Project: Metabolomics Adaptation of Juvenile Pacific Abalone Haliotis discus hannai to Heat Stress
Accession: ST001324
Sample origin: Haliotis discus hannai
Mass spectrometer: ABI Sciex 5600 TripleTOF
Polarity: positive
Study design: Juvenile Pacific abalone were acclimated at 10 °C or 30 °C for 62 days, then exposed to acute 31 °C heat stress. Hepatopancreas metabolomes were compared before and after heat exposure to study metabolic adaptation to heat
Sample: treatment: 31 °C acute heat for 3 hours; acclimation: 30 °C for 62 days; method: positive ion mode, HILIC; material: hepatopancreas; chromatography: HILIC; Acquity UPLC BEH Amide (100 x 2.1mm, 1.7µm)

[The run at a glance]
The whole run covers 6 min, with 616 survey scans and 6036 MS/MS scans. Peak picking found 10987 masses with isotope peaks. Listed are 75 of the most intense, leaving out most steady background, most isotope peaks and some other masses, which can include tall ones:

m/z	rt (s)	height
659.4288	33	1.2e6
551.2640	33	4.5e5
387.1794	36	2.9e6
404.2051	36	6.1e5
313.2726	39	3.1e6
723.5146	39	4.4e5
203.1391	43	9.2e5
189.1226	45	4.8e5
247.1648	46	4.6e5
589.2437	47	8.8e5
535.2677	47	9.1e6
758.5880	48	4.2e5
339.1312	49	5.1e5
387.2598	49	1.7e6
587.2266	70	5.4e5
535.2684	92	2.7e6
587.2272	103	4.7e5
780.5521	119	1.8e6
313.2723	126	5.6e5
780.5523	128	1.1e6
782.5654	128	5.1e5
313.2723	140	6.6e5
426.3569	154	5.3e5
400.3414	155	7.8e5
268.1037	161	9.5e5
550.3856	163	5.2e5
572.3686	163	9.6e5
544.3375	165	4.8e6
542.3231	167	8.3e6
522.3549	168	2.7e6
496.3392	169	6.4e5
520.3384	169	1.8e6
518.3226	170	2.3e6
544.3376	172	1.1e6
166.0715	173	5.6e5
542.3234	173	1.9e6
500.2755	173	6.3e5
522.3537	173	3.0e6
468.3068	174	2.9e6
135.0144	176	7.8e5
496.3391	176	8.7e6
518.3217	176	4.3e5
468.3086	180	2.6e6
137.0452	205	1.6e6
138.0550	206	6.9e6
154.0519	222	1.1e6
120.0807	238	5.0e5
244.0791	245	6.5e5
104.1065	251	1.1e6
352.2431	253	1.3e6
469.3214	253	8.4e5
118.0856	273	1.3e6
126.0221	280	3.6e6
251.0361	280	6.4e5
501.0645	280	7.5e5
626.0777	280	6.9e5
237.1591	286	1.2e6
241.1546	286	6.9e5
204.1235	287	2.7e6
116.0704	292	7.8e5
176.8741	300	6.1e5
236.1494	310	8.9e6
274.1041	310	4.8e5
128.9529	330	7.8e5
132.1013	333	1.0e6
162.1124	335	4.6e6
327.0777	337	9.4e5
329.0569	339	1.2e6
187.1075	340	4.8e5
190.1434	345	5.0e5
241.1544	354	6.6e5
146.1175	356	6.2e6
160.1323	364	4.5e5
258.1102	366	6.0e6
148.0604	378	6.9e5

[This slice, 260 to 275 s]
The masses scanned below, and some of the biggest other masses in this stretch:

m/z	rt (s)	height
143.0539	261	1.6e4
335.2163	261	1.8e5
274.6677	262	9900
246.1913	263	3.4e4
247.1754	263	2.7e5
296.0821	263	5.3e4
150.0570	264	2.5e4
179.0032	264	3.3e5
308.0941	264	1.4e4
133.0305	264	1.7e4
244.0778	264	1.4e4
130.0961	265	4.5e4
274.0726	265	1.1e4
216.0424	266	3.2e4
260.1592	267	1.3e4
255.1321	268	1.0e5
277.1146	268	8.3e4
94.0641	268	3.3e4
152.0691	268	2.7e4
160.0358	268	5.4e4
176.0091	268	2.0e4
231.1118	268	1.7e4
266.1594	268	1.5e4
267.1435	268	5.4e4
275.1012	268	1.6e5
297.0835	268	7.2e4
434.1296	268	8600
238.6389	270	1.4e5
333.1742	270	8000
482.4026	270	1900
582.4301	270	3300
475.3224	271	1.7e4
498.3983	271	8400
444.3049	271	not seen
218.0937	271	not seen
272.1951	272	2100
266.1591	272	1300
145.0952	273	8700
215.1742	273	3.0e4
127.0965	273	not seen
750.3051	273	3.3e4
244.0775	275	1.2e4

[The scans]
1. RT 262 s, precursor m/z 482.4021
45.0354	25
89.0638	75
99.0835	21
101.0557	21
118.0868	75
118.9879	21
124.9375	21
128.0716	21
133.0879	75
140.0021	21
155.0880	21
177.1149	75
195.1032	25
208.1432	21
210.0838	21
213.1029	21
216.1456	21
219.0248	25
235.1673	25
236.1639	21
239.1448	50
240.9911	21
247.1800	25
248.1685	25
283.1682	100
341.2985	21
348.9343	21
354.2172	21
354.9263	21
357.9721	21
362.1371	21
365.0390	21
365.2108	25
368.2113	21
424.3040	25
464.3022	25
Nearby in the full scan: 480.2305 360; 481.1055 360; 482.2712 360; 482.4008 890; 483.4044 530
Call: Fragments with one fitting formula: 118.0868 C5H12NO2+, 45.0354 C2H5O+.

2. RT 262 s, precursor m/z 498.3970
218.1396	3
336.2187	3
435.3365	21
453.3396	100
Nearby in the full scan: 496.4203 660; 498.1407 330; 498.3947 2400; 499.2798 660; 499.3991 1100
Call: Ion formula probably C25H56NO8+. The call may need more than this one scan.

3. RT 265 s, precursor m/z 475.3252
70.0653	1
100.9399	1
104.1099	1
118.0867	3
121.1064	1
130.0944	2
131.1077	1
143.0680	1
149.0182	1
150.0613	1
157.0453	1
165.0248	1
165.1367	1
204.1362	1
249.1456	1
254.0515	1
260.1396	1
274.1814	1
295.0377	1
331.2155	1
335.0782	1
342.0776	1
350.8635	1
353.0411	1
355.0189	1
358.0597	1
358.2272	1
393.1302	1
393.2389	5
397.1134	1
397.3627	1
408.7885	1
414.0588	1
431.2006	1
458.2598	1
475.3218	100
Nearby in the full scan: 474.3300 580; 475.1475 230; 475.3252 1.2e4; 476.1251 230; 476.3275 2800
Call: Fragments with one fitting formula: 118.0867 C5H12NO2+, 70.0653 C4H8N+.

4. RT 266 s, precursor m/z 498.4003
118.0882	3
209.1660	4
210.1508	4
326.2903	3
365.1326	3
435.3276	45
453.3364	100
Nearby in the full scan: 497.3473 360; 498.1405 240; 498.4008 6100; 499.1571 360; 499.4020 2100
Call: No confident match or formula.

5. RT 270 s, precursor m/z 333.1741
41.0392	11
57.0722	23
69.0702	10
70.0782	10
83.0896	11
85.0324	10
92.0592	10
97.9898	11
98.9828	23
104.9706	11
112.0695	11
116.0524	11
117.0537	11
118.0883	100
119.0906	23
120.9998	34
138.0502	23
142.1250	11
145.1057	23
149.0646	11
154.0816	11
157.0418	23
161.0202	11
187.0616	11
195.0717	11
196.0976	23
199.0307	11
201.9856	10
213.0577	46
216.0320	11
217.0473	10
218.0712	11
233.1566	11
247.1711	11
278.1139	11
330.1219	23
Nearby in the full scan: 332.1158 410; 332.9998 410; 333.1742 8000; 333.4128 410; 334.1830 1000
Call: Fragments with one fitting formula: 142.1250 C8H16NO+, 118.0883 C5H12NO2+, 69.0702 C5H9+, 41.0392 C3H5+.

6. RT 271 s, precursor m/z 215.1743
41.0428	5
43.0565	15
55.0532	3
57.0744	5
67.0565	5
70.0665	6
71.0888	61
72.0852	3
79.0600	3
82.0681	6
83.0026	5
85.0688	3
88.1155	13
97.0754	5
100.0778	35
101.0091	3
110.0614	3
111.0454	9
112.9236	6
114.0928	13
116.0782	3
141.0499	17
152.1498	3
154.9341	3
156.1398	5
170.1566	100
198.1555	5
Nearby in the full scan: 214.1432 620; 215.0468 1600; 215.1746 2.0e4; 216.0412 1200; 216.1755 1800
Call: Ion formula probably C11H23N2O2+. Another ion of the same compound would help confirm this. Estimated probability 0.79.

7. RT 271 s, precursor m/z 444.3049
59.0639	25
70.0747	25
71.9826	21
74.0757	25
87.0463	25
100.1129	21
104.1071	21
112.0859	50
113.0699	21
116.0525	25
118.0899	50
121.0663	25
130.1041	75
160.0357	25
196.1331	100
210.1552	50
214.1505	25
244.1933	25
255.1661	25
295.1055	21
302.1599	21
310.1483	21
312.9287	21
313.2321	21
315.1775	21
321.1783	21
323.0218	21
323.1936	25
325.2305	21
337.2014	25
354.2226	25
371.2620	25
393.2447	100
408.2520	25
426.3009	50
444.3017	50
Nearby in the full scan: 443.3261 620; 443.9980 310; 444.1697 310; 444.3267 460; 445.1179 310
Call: Neutral losses: H2O to 426.3009. Fragments with one fitting formula: 104.1071 C5H14NO+, 100.1129 C6H14N+, 87.0463 C4H7O2+.

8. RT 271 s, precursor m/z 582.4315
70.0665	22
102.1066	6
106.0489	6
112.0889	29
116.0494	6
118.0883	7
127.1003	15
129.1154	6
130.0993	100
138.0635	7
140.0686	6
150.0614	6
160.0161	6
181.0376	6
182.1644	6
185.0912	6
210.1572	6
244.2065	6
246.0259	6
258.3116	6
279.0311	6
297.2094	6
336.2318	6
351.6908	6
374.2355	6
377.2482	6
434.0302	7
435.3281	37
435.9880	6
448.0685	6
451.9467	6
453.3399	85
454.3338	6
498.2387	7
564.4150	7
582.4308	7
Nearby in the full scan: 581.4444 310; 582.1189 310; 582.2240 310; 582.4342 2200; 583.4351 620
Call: Tentative formulas, best first: C33H60NO7+ 0.13. Fragments with one fitting formula: 118.0883 C5H12NO2+, 70.0665 C4H8N+.

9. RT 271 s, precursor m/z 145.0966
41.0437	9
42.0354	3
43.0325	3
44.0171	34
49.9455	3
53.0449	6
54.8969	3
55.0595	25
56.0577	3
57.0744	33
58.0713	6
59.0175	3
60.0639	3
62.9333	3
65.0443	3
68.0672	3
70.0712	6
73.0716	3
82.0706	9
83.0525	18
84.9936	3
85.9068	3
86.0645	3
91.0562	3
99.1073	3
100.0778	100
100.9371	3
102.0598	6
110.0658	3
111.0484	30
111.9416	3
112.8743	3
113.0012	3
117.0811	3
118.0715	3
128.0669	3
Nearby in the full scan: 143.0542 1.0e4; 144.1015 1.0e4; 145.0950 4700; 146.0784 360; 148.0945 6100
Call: Tentatively Adipamide, NC(=O)CCCCC(N)=O or a related isomer (C6H12N2O2, [M+H]+). Much of the strong signal is not assigned to this ion.

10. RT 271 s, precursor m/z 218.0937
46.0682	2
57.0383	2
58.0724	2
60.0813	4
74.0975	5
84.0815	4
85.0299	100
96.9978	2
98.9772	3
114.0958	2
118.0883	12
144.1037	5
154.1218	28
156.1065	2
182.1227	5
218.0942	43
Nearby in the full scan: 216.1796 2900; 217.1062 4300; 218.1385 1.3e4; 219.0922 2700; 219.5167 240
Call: Tentative formulas, best first: C9H17NO3P+ 0.34; C11H12N3O2+ 0.08. Fragments with one fitting formula: 85.0299 C4H5O2+, 74.0975 C4H12N+.

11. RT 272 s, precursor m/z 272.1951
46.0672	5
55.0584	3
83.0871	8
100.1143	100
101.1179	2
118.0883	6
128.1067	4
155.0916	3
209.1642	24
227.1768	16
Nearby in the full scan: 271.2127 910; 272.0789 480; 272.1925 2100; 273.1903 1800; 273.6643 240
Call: Fragments: 227.1768 C12H23N2O2+, 100.1143 C6H14N+. Likely formula C13H25N3O3 ([M+H]+, ion C13H26N3O3+). Estimated probability 0.76.

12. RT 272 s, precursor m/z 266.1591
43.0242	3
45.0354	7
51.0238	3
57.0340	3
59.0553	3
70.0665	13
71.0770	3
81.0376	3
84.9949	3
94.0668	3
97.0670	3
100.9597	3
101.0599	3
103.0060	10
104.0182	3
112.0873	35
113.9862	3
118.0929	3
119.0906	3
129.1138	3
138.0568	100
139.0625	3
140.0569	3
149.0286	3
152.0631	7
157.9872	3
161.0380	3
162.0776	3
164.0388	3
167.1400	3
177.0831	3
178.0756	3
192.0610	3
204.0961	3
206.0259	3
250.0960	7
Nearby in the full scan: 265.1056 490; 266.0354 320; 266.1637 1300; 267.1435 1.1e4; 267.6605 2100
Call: Fragments with one fitting formula: 70.0665 C4H8N+, 45.0354 C2H5O+.

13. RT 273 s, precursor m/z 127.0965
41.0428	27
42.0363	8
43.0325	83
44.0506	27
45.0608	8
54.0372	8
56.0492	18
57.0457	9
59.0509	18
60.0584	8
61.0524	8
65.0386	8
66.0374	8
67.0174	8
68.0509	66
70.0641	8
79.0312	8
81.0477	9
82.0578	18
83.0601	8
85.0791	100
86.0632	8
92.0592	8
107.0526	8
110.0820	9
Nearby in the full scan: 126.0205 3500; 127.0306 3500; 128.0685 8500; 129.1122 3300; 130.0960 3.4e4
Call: Fragments with one fitting formula: 70.0641 C4H8N+, 56.0492 C3H6N+, 44.0506 C2H6N+.

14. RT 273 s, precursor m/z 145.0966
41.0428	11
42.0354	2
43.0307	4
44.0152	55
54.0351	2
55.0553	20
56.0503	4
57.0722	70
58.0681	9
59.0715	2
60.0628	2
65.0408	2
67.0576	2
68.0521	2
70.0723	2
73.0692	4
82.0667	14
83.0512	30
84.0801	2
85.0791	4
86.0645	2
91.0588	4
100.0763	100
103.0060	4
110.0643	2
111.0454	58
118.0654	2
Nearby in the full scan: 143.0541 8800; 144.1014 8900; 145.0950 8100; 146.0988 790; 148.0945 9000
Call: Tentatively Adipamide, NC(=O)CCCCC(N)=O or a related isomer (C6H12N2O2, [M+H]+). Much of the strong signal is not assigned to this ion.

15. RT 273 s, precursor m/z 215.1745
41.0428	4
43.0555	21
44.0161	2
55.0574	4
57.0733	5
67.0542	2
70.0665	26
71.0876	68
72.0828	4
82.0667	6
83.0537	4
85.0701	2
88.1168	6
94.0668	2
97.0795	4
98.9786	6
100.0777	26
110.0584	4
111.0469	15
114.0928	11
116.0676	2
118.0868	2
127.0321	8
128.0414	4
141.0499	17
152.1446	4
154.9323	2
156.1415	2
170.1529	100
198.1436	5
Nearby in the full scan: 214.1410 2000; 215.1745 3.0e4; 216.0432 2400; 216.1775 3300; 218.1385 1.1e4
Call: Ion formula probably C11H23N2O2+. Another ion of the same compound would help confirm this. Estimated probability 0.79.

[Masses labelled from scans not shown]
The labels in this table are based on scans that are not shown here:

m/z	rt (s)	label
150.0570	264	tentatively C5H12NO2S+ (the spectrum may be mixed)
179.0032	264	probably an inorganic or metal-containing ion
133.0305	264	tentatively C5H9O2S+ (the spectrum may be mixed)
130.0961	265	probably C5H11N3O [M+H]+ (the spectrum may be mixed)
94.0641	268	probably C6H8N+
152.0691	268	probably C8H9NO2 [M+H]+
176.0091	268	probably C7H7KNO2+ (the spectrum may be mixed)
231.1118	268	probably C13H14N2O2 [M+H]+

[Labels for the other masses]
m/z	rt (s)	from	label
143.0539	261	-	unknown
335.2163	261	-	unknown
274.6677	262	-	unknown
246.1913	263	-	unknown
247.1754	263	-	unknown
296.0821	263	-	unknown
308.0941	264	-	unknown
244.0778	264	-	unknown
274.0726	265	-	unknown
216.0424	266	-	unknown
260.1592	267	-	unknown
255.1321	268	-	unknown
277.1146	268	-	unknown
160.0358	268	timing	probably [M+Na]+ of the molecule that gives 176.0091 (C7H7NO2)
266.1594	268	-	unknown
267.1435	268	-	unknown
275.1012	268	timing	probably [2M+H]+ of the molecule that gives 176.0091 (C7H7NO2)
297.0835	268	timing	probably [2M+Na]+ of the molecule that gives 176.0091 (C7H7NO2)
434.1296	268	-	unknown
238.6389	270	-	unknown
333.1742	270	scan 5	unknown
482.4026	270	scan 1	unknown
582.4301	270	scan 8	unknown
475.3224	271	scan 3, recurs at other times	unknown (perhaps background, or a peak's tail)
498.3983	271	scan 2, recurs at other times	tentatively C25H56NO8+ (perhaps background, or a peak's tail)
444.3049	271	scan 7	unknown
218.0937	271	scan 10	unknown
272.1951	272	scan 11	probably C13H25N3O3 [M+H]+
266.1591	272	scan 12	unknown
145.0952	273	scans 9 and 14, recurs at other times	tentatively Adipamide or an isomer, C6H12N2O2 [M+H]+ (the spectrum may be mixed) (perhaps background, or a peak's tail)
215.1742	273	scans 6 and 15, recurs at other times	tentatively C11H23N2O2+ (perhaps background, or a peak's tail)
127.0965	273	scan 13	unknown
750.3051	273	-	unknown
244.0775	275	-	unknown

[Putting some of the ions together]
- At 268 s, 4 masses probably come from one molecule, C7H7NO2: 176.0091 [M+K]+, 160.0358 [M+Na]+, 275.1012 [2M+H]+ and 297.0835 [2M+Na]+.